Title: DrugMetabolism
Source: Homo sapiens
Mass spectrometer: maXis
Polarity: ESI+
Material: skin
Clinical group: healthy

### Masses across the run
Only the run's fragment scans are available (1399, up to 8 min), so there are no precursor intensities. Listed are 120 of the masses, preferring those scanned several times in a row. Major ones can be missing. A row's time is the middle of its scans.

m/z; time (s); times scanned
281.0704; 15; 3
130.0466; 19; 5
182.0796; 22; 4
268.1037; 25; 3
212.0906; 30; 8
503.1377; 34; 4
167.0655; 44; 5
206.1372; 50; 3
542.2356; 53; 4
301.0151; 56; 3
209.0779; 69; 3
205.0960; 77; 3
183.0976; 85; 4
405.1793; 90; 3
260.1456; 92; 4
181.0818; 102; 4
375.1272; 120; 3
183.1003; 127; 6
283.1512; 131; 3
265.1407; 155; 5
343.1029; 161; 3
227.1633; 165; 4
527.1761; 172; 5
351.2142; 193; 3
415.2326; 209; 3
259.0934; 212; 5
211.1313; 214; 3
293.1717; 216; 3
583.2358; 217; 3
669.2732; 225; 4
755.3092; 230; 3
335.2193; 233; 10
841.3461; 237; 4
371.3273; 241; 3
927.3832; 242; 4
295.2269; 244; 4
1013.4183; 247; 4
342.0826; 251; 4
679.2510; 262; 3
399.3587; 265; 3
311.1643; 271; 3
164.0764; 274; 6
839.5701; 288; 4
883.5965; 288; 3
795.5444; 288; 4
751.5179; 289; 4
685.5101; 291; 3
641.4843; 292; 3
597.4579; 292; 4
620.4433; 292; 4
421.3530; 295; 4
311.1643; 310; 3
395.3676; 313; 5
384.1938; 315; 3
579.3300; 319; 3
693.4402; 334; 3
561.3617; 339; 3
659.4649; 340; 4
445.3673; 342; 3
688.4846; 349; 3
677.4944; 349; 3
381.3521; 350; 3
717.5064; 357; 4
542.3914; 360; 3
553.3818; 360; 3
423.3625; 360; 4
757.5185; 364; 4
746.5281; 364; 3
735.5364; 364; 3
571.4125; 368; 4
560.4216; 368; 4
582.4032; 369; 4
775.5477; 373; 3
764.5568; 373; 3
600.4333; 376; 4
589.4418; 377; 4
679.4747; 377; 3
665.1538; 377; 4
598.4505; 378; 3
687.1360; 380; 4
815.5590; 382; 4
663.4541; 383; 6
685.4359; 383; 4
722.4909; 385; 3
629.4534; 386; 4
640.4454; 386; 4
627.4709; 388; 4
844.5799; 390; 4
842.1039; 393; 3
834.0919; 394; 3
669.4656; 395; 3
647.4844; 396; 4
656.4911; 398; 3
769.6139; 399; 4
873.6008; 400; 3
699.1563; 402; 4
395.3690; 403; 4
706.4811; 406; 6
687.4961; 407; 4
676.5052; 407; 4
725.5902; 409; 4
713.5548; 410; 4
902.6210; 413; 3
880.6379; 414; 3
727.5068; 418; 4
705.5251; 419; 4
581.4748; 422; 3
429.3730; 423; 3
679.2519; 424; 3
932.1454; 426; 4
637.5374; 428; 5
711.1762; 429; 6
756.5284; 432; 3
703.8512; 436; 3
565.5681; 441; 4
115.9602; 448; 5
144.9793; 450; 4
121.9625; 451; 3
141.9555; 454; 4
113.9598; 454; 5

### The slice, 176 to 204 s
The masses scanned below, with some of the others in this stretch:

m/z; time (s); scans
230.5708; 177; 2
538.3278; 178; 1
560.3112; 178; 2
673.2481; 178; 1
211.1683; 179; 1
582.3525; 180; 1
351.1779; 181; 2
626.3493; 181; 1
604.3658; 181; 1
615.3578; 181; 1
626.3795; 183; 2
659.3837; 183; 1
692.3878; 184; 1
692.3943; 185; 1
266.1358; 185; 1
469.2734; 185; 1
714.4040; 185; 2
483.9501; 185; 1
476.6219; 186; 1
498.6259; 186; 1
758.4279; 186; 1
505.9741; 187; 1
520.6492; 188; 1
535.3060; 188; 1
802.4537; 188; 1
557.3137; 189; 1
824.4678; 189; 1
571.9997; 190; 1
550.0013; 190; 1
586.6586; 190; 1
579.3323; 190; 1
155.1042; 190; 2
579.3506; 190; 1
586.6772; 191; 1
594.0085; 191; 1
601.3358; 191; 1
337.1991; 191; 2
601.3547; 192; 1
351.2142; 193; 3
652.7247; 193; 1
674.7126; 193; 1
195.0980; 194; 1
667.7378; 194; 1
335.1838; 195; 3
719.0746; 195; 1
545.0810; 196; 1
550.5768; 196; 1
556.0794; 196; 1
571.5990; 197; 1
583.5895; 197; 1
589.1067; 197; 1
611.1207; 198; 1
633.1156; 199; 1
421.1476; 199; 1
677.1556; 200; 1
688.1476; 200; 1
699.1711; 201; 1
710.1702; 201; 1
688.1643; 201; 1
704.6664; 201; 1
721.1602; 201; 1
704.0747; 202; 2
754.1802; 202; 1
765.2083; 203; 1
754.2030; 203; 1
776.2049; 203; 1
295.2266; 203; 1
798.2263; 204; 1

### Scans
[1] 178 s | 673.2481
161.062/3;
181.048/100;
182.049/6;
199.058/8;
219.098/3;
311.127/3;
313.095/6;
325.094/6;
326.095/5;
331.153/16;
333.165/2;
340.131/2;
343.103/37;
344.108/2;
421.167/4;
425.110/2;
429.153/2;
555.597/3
C34H41O14+; most likely C34H40O14 as [M+H]+. No structure assigned. Class: Tannins.
Annotated peaks: 181.048 C9H9O4+ | 199.058 C9H11O5+ | 313.095 C25H13+ | 331.153 C19H23O5+ | 343.103 C15H19O9+

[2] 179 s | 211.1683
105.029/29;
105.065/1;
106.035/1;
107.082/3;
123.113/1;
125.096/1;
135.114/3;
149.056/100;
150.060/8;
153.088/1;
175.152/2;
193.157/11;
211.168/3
Composition C13H23O2+; not identified further. A better scan would help confirm this. Some main peaks are unassigned, so the spectrum may be mixed.

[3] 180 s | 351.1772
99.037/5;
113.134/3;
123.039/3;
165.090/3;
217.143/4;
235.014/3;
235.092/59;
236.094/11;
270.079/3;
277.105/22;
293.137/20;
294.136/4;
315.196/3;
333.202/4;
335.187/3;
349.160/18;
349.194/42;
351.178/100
Ion formula probably C17H28NaO6+. This spectrum alone may not be enough to confirm it.

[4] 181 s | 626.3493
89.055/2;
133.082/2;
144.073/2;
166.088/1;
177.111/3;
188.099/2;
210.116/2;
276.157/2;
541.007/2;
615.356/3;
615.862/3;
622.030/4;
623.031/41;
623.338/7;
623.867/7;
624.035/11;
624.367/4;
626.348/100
Ion formula probably C32H52NO11+. A better scan would help confirm this.

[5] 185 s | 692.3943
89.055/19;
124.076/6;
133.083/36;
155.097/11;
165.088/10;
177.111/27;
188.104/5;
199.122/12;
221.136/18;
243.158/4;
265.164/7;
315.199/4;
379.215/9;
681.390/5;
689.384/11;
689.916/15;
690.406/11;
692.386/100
Low-mass fragments fit 124.076 C7H10NO+. Formula: undetermined. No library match.

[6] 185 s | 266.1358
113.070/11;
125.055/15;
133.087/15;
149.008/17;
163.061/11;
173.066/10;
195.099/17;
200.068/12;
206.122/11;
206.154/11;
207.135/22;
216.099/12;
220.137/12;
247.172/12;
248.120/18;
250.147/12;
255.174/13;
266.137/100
Ion formula probably C12H21NNaO4+. This ion alone may not settle the call.

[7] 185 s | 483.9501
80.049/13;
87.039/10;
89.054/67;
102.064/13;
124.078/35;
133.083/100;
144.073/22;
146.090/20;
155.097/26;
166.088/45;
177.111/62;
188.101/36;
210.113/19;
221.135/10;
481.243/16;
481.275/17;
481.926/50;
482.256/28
Low-mass fragments fit 102.064 C3H8N3O+, 80.049 C5H6N+. Formula: undetermined. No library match.

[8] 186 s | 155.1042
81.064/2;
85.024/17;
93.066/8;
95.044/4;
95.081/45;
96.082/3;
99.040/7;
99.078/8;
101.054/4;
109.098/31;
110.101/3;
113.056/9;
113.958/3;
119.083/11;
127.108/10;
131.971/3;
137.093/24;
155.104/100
Mass differences fit H2O to 137.093, 2 H2O to 119.083, CH2O2 to 109.098, C2H4O2 to 95.081. Candidate ion formulas, none certain: C7H16NaO2+, score 0.17. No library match.

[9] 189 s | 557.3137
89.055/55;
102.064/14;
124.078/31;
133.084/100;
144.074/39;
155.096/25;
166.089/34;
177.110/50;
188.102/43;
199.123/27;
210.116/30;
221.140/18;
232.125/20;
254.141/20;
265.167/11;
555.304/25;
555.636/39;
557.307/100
Low-mass fragments fit 144.074 C5H10N3O2+, 102.064 C3H8N3O+. Formula: undetermined. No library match.

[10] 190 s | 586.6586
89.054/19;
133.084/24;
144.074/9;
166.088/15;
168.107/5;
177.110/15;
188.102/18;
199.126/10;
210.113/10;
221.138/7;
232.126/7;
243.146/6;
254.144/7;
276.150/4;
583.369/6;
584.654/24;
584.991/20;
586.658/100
Low-mass fragments fit 144.074 C5H10N3O2+. Formula: undetermined. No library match.

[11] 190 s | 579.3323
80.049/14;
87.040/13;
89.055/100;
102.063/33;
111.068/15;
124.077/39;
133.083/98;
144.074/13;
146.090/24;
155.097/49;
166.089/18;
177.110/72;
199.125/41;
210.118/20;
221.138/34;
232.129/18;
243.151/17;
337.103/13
Low-mass fragments fit 146.090 C5H12N3O2+, 80.049 C5H6N+. Formula: undetermined. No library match.

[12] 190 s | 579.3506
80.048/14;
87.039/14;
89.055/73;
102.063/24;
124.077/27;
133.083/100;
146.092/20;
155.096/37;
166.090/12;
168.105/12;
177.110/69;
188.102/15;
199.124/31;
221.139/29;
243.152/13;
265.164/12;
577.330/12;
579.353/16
Ion formula probably C32H51O9+. This ion alone may not settle the call. Some main peaks are unassigned, so the spectrum may be mixed.

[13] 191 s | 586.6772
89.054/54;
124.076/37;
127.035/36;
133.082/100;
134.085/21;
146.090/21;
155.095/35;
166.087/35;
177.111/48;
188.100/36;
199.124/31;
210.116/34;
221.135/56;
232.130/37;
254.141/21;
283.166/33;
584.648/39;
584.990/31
Low-mass fragments fit 124.076 C7H10NO+. Formula: undetermined. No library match.

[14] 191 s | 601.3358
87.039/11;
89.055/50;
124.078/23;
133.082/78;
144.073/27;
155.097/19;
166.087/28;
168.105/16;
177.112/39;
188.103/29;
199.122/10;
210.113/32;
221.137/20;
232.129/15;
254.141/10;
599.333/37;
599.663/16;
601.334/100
Ion formula probably C32H50NaO9+. This ion alone may not settle the call. Some main peaks are unassigned, so the spectrum may be mixed.

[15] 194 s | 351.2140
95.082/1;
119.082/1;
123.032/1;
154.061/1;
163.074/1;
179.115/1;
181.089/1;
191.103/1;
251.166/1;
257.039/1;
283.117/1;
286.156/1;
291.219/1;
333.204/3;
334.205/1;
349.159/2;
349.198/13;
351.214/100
Ion formula probably C18H32NaO5+.

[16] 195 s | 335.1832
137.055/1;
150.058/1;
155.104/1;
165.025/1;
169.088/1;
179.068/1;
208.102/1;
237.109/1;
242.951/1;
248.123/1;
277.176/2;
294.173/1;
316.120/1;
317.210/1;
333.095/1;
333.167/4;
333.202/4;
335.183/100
Ion formula probably C17H28NaO5+. This ion alone may not settle the call.

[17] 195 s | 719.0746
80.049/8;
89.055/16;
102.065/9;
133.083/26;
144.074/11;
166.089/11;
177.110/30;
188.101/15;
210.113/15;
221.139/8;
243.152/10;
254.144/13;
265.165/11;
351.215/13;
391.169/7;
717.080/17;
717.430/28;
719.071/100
Low-mass fragments fit 144.074 C5H10N3O2+, 80.049 C5H6N+. Formula: undetermined. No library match.

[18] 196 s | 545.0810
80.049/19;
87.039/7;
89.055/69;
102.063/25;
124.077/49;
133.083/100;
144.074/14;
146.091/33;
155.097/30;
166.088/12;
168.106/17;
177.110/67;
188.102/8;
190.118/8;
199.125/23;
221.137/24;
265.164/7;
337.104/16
Low-mass fragments fit 144.074 C5H10N3O2+, 80.049 C5H6N+. Formula: undetermined. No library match.

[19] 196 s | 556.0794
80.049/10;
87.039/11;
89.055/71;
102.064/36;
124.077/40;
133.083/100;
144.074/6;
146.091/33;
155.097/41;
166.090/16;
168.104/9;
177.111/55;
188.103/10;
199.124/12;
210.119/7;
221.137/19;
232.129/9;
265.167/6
Low-mass fragments fit 144.074 C5H10N3O2+, 102.064 C3H8N3O+, 80.049 C5H6N+. Formula: undetermined. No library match.

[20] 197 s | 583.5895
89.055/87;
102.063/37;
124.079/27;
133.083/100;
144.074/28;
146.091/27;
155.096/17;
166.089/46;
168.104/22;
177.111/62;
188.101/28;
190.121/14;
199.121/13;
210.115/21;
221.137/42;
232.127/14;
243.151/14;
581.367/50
Low-mass fragments fit 144.074 C5H10N3O2+. Formula: undetermined. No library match.

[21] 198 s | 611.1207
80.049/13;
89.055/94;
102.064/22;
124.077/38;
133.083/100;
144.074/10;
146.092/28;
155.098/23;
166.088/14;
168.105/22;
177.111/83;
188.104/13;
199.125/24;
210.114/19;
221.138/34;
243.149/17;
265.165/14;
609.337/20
Low-mass fragments fit 102.064 C3H8N3O+, 80.049 C5H6N+. Formula: undetermined. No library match.

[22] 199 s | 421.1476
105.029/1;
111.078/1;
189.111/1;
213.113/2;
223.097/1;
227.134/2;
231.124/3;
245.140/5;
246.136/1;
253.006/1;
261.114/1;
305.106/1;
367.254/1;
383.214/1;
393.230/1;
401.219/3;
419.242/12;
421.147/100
Composition C19H26NaO9+; not identified further. This ion alone may not settle the call.

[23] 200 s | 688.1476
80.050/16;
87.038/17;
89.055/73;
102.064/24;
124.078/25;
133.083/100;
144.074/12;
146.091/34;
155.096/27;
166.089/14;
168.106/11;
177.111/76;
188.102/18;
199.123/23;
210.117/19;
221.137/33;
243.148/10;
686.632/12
Low-mass fragments fit 144.074 C5H10N3O2+, 102.064 C3H8N3O+, 80.050 C5H6N+. Formula: undetermined. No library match.

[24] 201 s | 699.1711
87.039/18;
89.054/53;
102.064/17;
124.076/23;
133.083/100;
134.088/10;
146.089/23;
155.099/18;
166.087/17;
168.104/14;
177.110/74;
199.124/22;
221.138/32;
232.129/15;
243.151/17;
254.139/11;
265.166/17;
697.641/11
Low-mass fragments fit 124.076 C7H10NO+, 102.064 C3H8N3O+. Formula: undetermined. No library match.

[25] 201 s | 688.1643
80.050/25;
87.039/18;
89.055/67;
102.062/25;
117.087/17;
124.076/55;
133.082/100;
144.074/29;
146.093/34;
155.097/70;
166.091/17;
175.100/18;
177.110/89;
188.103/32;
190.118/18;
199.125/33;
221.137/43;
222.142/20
Low-mass fragments fit 144.074 C5H10N3O2+, 80.050 C5H6N+. Formula: undetermined. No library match.

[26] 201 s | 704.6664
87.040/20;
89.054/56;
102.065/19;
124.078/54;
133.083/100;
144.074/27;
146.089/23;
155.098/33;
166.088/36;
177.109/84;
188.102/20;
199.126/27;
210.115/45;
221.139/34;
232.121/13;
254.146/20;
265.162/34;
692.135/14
Low-mass fragments fit 144.074 C5H10N3O2+. Formula: undetermined. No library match.

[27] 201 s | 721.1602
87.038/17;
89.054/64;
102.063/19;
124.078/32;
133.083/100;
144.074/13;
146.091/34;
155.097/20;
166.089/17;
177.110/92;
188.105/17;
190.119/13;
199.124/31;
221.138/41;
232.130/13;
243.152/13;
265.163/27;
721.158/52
Low-mass fragments fit 144.074 C5H10N3O2+. Formula: undetermined. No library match.

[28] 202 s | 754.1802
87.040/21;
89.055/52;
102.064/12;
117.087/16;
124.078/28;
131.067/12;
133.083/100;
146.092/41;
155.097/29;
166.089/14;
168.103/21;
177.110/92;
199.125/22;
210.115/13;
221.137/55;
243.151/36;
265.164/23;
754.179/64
Formula: undetermined. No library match.

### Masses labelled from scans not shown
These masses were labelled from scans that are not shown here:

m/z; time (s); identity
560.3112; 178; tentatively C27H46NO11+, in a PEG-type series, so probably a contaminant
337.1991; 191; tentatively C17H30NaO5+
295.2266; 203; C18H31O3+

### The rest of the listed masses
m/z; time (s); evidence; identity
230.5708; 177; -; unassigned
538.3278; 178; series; probably an ethoxylated polymer, one of a series 44.026 Da apart in neutral mass
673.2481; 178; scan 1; probably C34H40O14 [M+H]+
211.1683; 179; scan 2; probably C13H23O2+ (the spectrum may be mixed)
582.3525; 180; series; probably an ethoxylated polymer, one of a series 44.026 Da apart in neutral mass
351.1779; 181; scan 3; tentatively C17H28NaO6+
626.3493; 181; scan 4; tentatively C32H52NO11+, in a PEG-type series, so probably a contaminant
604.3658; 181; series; probably an ethoxylated polymer, one of a series 44.026 Da apart in neutral mass
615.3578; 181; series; probably an ethoxylated polymer, one of a series 44.026 Da apart in neutral mass
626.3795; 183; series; probably an ethoxylated polymer, one of a series 44.026 Da apart in neutral mass
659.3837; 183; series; probably an ethoxylated polymer, one of a series 44.026 Da apart in neutral mass
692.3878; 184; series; probably an ethoxylated polymer, one of a series 44.026 Da apart in neutral mass
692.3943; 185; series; probably an ethoxylated polymer, one of a series 44.026 Da apart in neutral mass
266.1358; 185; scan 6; tentatively C12H21NNaO4+
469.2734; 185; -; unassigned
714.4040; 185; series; probably an ethoxylated polymer, one of a series 44.026 Da apart in neutral mass
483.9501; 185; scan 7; unassigned
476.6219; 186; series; probably an ethoxylated polymer, one of a series 44.026 Da apart in neutral mass
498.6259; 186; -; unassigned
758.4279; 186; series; probably an ethoxylated polymer, one of a series 44.026 Da apart in neutral mass
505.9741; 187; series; probably an ethoxylated polymer, one of a series 44.026 Da apart in neutral mass
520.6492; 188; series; probably an ethoxylated polymer, one of a series 44.026 Da apart in neutral mass
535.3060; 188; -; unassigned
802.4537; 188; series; probably an ethoxylated polymer, one of a series 44.026 Da apart in neutral mass
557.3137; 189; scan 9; unassigned
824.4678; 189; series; probably an ethoxylated polymer, one of a series 44.026 Da apart in neutral mass
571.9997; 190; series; probably an ethoxylated polymer, one of a series 44.026 Da apart in neutral mass
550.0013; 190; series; probably an ethoxylated polymer, one of a series 44.026 Da apart in neutral mass
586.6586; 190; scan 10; unassigned
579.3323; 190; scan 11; unassigned
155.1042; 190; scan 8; unassigned
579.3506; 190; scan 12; tentatively C32H51O9+ (the spectrum may be mixed), in a PEG-type series, so probably a contaminant
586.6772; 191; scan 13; unassigned
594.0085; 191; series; probably an ethoxylated polymer, one of a series 44.026 Da apart in neutral mass
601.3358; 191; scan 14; tentatively C32H50NaO9+ (the spectrum may be mixed)
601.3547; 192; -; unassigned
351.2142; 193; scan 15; tentatively C18H32NaO5+
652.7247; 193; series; probably an ethoxylated polymer, one of a series 44.026 Da apart in neutral mass
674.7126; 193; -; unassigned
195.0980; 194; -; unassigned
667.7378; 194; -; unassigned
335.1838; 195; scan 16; tentatively C17H28NaO5+
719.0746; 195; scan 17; unassigned
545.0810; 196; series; probably an ethoxylated polymer, one of a series 44.026 Da apart in neutral mass
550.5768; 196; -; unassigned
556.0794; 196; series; probably an ethoxylated polymer, one of a series 44.026 Da apart in neutral mass
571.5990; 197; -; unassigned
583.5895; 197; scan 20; unassigned
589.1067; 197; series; probably an ethoxylated polymer, one of a series 44.026 Da apart in neutral mass
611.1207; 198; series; probably an ethoxylated polymer, one of a series 44.026 Da apart in neutral mass
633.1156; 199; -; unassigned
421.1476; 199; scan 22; probably C19H26NaO9+
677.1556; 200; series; probably an ethoxylated polymer, one of a series 44.026 Da apart in neutral mass
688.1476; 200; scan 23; unassigned
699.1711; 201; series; probably an ethoxylated polymer, one of a series 44.026 Da apart in neutral mass
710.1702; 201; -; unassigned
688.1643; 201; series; probably an ethoxylated polymer, one of a series 44.026 Da apart in neutral mass
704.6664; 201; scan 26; unassigned
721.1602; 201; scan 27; unassigned
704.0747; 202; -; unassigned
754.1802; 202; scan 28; unassigned
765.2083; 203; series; probably an ethoxylated polymer, one of a series 44.026 Da apart in neutral mass
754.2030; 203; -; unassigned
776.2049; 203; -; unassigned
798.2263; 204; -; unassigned